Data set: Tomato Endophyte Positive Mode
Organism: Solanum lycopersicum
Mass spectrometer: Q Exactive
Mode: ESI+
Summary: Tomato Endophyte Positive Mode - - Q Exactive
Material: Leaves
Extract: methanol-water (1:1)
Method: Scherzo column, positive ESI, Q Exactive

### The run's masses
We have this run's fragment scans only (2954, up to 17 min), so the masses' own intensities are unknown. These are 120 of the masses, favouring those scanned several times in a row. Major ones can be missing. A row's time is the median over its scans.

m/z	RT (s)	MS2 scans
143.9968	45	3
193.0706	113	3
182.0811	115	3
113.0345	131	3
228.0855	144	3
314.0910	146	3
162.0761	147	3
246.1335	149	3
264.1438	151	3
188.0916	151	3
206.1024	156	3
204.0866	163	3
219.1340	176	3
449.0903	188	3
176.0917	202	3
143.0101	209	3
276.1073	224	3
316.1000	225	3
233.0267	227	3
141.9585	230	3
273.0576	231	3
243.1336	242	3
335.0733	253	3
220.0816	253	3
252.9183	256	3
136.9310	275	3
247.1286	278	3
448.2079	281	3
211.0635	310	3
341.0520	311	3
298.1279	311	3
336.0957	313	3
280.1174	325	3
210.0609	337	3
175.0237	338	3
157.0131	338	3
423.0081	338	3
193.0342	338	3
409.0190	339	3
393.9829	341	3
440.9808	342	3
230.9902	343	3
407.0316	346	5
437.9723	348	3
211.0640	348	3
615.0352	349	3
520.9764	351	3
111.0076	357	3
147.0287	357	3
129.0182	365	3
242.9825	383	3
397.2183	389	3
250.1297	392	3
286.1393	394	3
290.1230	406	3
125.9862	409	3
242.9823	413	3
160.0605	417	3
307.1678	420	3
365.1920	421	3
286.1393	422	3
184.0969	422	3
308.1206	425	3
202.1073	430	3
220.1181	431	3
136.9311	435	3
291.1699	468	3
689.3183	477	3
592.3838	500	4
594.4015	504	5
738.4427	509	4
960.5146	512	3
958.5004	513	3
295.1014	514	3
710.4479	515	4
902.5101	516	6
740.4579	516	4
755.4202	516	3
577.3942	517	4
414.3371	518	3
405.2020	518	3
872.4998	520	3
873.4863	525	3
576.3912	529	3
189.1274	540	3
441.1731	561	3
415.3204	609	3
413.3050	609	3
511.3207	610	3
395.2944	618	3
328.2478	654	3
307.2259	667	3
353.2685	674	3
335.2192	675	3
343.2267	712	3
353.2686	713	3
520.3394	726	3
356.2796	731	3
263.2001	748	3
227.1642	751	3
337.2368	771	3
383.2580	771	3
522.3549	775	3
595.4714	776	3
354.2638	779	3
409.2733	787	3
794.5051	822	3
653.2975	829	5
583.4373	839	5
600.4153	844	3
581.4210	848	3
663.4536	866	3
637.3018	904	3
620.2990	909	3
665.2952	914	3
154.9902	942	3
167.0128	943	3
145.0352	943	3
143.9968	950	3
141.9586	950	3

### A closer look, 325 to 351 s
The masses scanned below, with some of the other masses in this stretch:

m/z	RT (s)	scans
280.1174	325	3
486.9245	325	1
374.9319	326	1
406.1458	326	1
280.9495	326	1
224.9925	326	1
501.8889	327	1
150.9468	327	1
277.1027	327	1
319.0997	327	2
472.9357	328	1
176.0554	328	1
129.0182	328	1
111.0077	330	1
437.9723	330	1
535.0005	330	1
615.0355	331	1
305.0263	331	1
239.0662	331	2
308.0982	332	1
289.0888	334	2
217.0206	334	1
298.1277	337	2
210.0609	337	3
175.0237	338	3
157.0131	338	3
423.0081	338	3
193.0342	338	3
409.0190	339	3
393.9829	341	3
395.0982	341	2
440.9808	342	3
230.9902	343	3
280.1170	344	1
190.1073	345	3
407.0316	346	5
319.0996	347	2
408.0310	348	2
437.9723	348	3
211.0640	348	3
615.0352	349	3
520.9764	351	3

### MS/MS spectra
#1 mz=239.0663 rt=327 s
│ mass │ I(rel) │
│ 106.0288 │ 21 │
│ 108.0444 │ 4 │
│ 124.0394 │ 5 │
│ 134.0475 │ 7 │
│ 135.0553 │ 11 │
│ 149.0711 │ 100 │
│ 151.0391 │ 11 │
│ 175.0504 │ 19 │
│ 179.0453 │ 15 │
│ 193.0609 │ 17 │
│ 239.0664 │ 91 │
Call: Likely 2-(pyridine-3-carbonylamino)butanedioic acid, O=C(O)CC(NC(=O)c1cccnc1)C(=O)O (C10H10N2O5, [M+H]+). Estimated probability 0.71. Likely class: Carboxylic acids and derivatives.
Peak assignments: m/z 239.0664 precursor; m/z 193.0609 C9H9N2O3+; m/z 179.0453 C8H7N2O3+; m/z 175.0504 C9H7N2O2+; m/z 151.0391 C8H7O3+; m/z 149.0711 C8H9N2O+; m/z 135.0553 C7H7N2O+; m/z 124.0394 C6H6NO2+; m/z 108.0444 C6H6NO+; m/z 106.0288 C6H4NO+
Candidates for C10H10N2O5 [M+H]+, with the chance of each: 0.71 2-(pyridine-3-carbonylamino)butanedioic acid, O=C(O)CC(NC(=O)c1cccnc1)C(=O)O; 0.29 not listed

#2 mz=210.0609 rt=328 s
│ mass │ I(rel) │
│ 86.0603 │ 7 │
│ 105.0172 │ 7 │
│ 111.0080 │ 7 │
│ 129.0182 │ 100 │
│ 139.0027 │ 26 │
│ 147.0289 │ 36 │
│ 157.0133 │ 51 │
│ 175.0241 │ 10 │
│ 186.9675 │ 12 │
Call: Composition C6H12NO7+; not identified further. Estimated probability 1.00. Likely class: Carboxylic acids and derivatives.
Peak assignments: m/z 175.0241 C6H7O6+; m/z 157.0133 C6H5O5+; m/z 147.0289 C5H7O5+; m/z 129.0182 C5H5O4+; m/z 111.0080 C5H3O3+

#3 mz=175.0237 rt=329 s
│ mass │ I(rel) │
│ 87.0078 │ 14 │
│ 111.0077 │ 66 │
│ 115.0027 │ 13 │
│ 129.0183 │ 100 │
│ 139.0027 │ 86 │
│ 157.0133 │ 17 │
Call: Composition C6H7O6+; not identified further. May be an in-source fragment. Estimated probability 1.00.
Peak assignments: m/z 157.0133 C6H5O5+; m/z 129.0183 C5H5O4+; m/z 115.0027 C4H3O4+; m/z 111.0077 C5H3O3+; m/z 87.0078 C3H3O3+

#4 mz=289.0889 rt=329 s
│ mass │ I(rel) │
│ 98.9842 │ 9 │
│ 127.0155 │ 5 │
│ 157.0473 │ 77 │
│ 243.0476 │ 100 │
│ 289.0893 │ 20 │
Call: C10H18NaO8+; most likely C10H18O8 as [M+Na]+. No structure assigned. Estimated probability 0.78. Likely class: Organooxygen compounds.
Peak assignments: m/z 289.0893 precursor; m/z 243.0476 C8H12NaO7+; m/z 157.0473 C5H10NaO4+

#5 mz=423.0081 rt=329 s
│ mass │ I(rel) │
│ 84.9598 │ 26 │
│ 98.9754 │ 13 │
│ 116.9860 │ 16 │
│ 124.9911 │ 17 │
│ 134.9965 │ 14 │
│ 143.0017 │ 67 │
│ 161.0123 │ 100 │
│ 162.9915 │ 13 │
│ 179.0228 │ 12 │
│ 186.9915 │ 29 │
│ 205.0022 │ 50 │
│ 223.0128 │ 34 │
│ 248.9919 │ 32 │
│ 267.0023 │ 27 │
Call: Likely metal adduct ion. Estimated probability 0.62.

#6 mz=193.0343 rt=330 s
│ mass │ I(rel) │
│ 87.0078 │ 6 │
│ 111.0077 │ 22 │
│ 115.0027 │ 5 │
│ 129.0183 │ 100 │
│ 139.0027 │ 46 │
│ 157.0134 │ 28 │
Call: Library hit: Citric acid; C6H8O7; [M+H]+; O=C(O)CC(O)(CC(=O)O)C(=O)O. (Carboxylic acids and derivatives).
Peak assignments: m/z 157.0134 C6H5O5+; m/z 129.0183 C5H5O4+; m/z 115.0027 C4H3O4+; m/z 111.0077 C5H3O3+; m/z 87.0078 C3H3O3+

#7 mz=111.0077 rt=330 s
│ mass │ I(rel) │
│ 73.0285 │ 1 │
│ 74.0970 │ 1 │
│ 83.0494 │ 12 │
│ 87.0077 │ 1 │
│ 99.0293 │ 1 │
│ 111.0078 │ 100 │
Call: Composition C5H3O3+; not identified further. May be an in-source fragment.

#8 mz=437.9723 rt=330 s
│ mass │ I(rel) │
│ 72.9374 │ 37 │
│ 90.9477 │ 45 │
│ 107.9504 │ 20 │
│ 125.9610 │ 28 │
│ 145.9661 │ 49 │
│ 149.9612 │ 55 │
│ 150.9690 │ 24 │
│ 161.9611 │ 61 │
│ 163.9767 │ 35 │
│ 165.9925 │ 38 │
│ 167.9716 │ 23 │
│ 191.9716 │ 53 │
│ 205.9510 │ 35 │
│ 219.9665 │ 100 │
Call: Likely inorganic or metal-containing ion. Estimated probability 0.80.

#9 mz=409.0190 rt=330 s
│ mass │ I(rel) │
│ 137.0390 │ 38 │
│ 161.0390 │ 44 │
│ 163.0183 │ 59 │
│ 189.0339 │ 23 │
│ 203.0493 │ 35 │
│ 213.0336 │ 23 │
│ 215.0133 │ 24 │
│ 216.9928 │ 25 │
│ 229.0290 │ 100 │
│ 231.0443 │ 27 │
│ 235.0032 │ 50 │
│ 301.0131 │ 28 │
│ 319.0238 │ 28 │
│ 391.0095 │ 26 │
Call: Likely metal adduct ion. Estimated probability 0.76.

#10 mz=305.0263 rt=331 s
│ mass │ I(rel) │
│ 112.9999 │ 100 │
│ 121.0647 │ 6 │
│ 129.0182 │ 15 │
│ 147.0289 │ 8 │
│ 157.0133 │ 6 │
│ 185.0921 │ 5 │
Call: Formula candidates: C12H10NaO8+, score 0.74. Top candidate: [M+Na]+ of C12H10O8. Under C12H10NaO8+: peaks explained: 157.0133 C6H5O5+, 147.0289 C5H7O5+, 129.0182 C5H5O4+, 121.0647 C8H9O+. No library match.

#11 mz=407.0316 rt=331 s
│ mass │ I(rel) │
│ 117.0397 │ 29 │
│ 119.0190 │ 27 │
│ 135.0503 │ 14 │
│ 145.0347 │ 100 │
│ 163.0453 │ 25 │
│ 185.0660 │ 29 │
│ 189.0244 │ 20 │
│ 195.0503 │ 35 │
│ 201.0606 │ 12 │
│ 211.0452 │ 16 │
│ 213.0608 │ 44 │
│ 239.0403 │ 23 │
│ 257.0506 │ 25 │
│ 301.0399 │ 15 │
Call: No confident formula. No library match.

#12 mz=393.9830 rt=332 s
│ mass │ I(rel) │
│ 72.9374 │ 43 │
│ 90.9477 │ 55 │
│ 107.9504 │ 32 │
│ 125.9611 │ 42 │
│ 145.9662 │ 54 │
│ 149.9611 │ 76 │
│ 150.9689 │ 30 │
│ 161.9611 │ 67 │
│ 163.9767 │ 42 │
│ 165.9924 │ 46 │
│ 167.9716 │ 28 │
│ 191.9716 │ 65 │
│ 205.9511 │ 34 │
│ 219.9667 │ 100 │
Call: Likely inorganic or metal-containing ion. Estimated probability 0.80.

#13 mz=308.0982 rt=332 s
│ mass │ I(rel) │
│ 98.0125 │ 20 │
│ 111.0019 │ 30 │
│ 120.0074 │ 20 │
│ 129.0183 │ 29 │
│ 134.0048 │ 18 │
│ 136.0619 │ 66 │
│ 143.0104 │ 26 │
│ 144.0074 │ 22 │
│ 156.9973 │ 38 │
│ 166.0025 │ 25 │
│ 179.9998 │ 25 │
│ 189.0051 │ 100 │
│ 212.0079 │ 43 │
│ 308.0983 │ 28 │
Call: By mass alone: 136.0619 C5H6N5+, 129.0183 C5H5O4+. No confident formula. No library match.

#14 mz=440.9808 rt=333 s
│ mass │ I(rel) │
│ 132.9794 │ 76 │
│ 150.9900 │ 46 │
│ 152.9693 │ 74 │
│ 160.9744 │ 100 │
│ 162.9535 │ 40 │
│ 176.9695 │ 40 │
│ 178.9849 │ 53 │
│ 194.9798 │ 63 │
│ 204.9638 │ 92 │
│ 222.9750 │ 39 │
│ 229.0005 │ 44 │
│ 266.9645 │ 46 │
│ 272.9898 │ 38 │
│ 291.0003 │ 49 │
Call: Likely inorganic or metal-containing ion. Estimated probability 0.80.

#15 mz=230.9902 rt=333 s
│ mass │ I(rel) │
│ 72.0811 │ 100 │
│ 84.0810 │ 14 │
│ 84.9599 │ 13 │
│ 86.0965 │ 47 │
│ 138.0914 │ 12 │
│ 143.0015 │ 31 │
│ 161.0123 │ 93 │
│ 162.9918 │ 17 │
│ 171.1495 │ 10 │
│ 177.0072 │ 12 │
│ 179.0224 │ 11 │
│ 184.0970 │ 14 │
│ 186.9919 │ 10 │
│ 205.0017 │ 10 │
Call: Comes out with scan 6, and the two masses fit one molecule, C6H8O7, as [M+H]+ there and [M+K]+ here. Without that clue: No confident formula. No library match.

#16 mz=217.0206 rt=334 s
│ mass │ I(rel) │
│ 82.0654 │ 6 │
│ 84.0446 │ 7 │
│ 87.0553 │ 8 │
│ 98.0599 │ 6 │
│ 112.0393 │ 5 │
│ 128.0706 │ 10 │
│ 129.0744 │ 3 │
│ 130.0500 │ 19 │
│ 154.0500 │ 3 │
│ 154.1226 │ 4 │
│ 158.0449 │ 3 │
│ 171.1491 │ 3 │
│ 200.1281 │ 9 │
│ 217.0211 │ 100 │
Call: No confident formula. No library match.

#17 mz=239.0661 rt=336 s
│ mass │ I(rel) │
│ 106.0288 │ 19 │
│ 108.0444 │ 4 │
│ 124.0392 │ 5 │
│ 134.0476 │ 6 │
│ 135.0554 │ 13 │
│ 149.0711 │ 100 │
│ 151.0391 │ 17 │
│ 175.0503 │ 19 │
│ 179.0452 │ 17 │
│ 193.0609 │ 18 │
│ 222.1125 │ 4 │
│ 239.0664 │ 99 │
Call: Likely 2-(pyridine-3-carbonylamino)butanedioic acid, O=C(O)CC(NC(=O)c1cccnc1)C(=O)O (C10H10N2O5, [M+H]+). Estimated probability 0.71. Likely class: Carboxylic acids and derivatives.
Peak assignments: m/z 239.0664 precursor; m/z 193.0609 C9H9N2O3+; m/z 179.0452 C8H7N2O3+; m/z 175.0503 C9H7N2O2+; m/z 151.0391 C8H7O3+; m/z 149.0711 C8H9N2O+; m/z 135.0554 C7H7N2O+; m/z 124.0392 C6H6NO2+; m/z 108.0444 C6H6NO+; m/z 106.0288 C6H4NO+
Candidates for C10H10N2O5 [M+H]+, with the chance of each: 0.71 2-(pyridine-3-carbonylamino)butanedioic acid, O=C(O)CC(NC(=O)c1cccnc1)C(=O)O; 0.29 not listed

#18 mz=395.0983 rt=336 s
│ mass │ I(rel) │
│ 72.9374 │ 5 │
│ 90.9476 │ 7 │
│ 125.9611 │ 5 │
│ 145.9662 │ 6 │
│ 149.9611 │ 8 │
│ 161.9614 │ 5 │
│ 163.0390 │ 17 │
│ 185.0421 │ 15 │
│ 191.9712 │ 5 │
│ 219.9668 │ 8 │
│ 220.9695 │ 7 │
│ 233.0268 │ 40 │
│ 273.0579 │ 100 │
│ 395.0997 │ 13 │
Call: Tentative composition C13H24NaO10S+. This scan alone may not settle the call. Estimated probability 0.70.
Peak assignments: m/z 395.0997 precursor; m/z 273.0579 C9H14NaO8+; m/z 233.0268 C6H10NaO8+; m/z 163.0390 C9H7O3+

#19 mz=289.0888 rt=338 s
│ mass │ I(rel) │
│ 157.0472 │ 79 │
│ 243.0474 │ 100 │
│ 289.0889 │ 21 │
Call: C10H18NaO8+; most likely C10H18O8 as [M+Na]+. No structure assigned. Estimated probability 0.78. Likely class: Organooxygen compounds.
Peak assignments: m/z 289.0889 precursor; m/z 243.0474 C8H12NaO7+; m/z 157.0472 C5H10NaO4+

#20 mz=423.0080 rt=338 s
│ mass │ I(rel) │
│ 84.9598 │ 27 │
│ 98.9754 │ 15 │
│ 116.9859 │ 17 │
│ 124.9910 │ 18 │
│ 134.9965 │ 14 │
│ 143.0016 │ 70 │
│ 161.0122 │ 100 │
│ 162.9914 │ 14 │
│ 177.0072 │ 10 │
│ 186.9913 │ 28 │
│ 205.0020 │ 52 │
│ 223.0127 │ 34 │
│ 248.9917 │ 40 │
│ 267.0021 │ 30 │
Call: Likely metal adduct ion. Estimated probability 0.62.

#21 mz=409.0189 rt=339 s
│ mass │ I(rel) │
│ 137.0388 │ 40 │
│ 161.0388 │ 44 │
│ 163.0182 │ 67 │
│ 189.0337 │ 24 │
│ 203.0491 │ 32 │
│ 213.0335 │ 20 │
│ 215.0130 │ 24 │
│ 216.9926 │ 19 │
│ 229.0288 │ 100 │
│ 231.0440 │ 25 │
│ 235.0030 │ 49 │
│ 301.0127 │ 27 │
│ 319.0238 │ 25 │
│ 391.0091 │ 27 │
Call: Likely metal adduct ion. Estimated probability 0.76.

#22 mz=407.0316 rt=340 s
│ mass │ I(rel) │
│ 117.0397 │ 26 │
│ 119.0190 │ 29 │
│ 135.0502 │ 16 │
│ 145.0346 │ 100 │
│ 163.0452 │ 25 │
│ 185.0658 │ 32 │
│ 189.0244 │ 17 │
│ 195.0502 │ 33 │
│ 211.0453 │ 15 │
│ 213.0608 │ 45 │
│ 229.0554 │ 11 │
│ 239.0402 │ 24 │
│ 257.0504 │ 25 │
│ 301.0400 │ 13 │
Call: Formula candidates: C18H10F3N2O4S+, score 0.85. Top candidate: [M+H]+ of C18H9F3N2O4S. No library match.

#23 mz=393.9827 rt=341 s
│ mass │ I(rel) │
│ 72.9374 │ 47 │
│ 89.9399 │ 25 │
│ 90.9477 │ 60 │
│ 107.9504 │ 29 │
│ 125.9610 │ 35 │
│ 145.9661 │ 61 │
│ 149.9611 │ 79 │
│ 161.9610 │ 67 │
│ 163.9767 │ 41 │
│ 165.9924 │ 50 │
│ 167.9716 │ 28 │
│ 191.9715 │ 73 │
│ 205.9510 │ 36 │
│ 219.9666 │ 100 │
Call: Likely inorganic or metal-containing ion. Estimated probability 0.80.

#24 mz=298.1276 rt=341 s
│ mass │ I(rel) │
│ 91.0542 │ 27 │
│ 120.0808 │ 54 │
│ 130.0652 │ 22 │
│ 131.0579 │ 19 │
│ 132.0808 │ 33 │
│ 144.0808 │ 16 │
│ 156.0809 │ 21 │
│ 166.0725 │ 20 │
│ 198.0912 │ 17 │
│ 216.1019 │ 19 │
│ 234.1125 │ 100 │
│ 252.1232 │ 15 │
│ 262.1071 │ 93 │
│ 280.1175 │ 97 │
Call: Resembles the [M+H]+ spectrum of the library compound (O=CC(NC(Cc1ccccc1)C(=O)O)C(O)C(O)C(O)CO, m/z 328.1391); the precursor differs by -CH2O. Formula C14H19NO6, [M+H]+. Treat the relationship as a lead only.
Peak assignments: m/z 280.1175 C14H18NO5+; m/z 262.1071 C14H16NO4+; m/z 252.1232 C13H18NO4+; m/z 234.1125 C13H16NO3+; m/z 216.1019 C13H14NO2+; m/z 198.0912 C13H12NO+; m/z 156.0809 C11H10N+; m/z 144.0808 C10H10N+; m/z 132.0808 C9H10N+; m/z 130.0652 C9H8N+; m/z 120.0808 C8H10N+; m/z 91.0542 C7H7+

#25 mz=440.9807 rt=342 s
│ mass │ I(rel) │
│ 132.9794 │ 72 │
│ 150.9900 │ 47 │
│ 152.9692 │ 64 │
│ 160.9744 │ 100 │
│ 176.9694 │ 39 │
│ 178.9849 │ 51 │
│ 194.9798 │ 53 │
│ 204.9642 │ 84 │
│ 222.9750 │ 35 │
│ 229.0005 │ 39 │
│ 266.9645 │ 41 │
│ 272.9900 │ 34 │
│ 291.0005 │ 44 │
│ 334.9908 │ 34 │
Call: Likely inorganic or metal-containing ion. Estimated probability 0.80.

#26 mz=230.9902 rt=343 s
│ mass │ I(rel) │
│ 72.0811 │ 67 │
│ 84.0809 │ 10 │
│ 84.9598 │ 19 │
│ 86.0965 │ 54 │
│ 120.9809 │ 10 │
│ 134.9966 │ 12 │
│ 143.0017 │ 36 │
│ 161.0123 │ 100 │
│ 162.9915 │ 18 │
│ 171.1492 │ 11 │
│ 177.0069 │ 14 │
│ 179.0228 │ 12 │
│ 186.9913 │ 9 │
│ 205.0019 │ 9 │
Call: This mass peaks at the same time as that of scan 6, and together they fit one molecule, C6H8O7, as [M+H]+ there and [M+K]+ here. Going by this scan only: No confident formula. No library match.

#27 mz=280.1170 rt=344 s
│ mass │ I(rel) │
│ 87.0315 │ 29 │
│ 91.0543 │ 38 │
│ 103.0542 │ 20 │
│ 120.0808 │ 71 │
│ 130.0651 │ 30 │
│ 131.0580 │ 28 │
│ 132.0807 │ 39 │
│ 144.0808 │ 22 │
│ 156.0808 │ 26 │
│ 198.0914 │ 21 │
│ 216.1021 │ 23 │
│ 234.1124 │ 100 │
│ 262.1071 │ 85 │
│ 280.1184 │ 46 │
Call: Tentative composition C14H18NO5+. Estimated probability 0.53.
Peak assignments: m/z 280.1184 precursor; m/z 262.1071 C14H16NO4+; m/z 234.1124 C13H16NO3+; m/z 216.1021 C13H14NO2+; m/z 198.0914 C13H12NO+; m/z 156.0808 C11H10N+; m/z 144.0808 C10H10N+; m/z 132.0807 C9H10N+; m/z 130.0651 C9H8N+; m/z 120.0808 C8H10N+; m/z 103.0542 C8H7+; m/z 91.0543 C7H7+

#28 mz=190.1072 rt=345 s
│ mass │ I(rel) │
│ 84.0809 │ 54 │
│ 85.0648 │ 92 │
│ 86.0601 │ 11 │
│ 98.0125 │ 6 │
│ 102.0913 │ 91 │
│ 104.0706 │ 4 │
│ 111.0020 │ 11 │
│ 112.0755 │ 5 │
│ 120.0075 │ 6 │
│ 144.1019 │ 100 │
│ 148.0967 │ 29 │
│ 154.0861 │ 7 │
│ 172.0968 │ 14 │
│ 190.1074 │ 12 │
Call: Composition C8H16NO4+; not identified further. Estimated probability 1.00.
Peak assignments: m/z 190.1074 precursor; m/z 172.0968 C8H14NO3+; m/z 154.0861 C8H12NO2+; m/z 148.0967 C6H14NO3+; m/z 144.1019 C7H14NO2+; m/z 112.0755 C6H10NO+; m/z 104.0706 C4H10NO2+; m/z 102.0913 C5H12NO+; m/z 86.0601 C4H8NO+; m/z 85.0648 C5H9O+; m/z 84.0809 C5H10N+

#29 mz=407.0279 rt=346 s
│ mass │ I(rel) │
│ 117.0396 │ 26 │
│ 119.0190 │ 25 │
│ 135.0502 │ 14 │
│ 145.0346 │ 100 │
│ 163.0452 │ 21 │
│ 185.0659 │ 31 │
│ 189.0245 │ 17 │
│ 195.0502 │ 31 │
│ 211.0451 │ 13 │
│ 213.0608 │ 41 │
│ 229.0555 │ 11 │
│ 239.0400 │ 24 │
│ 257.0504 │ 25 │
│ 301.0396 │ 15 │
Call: No confident formula. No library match.

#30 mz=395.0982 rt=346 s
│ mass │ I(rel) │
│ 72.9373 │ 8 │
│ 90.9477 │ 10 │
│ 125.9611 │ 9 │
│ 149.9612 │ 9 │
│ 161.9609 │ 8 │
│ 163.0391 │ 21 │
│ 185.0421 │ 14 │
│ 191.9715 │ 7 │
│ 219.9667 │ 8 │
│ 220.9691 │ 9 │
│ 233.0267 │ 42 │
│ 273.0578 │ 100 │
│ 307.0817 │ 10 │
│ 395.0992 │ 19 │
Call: Tentative composition C13H24NaO10S+. This scan alone may not settle the call. Estimated probability 0.71.
Peak assignments: m/z 395.0992 precursor; m/z 307.0817 C10H20NaO7S+; m/z 273.0578 C9H14NaO8+; m/z 233.0267 C6H10NaO8+; m/z 163.0391 C9H7O3+

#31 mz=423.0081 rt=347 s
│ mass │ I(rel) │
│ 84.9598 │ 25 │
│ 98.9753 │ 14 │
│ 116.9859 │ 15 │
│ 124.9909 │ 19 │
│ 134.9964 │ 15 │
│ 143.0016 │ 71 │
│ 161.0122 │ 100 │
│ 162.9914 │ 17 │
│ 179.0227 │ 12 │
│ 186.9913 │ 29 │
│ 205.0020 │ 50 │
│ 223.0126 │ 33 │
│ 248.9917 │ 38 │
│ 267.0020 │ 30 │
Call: Likely metal adduct ion. Estimated probability 0.62.

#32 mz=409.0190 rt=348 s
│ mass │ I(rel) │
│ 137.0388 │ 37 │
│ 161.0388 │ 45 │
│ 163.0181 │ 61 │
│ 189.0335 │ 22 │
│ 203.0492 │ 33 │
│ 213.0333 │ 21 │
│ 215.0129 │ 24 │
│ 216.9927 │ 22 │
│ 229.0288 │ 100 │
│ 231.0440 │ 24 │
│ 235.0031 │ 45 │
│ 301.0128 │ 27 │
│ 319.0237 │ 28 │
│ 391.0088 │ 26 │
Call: Likely metal adduct ion. Estimated probability 0.76.

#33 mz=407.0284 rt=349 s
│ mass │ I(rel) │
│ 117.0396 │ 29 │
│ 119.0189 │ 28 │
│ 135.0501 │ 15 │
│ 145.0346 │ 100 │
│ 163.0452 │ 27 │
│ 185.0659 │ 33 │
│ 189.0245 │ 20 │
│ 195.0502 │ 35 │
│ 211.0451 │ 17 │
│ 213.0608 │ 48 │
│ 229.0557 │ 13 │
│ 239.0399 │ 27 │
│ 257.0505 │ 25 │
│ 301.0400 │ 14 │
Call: No confident formula. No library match.

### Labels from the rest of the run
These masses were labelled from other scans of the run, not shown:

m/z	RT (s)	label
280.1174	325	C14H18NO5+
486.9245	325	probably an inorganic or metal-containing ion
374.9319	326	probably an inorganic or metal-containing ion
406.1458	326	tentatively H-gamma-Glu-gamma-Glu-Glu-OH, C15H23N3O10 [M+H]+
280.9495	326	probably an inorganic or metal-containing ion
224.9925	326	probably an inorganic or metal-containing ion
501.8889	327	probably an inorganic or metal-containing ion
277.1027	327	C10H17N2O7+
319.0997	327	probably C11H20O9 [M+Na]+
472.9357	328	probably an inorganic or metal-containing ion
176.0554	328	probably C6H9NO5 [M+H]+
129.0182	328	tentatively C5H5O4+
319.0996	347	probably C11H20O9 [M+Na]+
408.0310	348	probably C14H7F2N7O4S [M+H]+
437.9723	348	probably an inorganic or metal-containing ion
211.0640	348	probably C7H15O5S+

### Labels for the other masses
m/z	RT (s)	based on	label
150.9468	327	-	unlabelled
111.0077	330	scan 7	probably C5H3O3+
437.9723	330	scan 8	probably an inorganic or metal-containing ion
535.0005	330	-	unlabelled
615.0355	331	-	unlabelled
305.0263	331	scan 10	unlabelled
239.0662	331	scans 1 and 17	likely 2-(pyridine-3-carbonylamino)butanedioic acid, C10H10N2O5 [M+H]+
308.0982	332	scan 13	unlabelled
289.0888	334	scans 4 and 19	probably C10H18O8 [M+Na]+
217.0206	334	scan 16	unlabelled
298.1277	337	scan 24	probably C14H19NO6 [M+H]+
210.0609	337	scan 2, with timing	probably [M+NH4]+ of the molecule that gives 193.0342 (putatively Citric acid)
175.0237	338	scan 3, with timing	probably [M+H-H2O]+ of the molecule that gives 193.0342 (putatively Citric acid)
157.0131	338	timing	probably [M+H-2H2O]+ of the molecule that gives 193.0342 (putatively Citric acid)
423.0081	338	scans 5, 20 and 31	probably a metal adduct ion
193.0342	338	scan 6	putatively Citric acid, C6H8O7 [M+H]+
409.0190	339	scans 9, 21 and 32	probably a metal adduct ion
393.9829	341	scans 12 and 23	probably an inorganic or metal-containing ion
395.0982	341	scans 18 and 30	tentatively C13H24NaO10S+
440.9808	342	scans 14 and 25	probably an inorganic or metal-containing ion
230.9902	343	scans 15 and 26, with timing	probably [M+K]+ of the molecule that gives 193.0342 (putatively Citric acid)
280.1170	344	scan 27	tentatively C14H18NO5+
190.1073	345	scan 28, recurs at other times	C8H16NO4+ (perhaps background, or a peak's tail)
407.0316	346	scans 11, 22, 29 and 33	unlabelled
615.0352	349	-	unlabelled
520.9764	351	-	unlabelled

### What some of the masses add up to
- At 338 s, 5 masses probably come from one molecule, putatively Citric acid (C6H8O7): 193.0342 [M+H]+, 210.0609 [M+NH4]+, 230.9902 [M+K]+, 175.0237 [M+H-H2O]+ and 157.0131 [M+H-2H2O]+.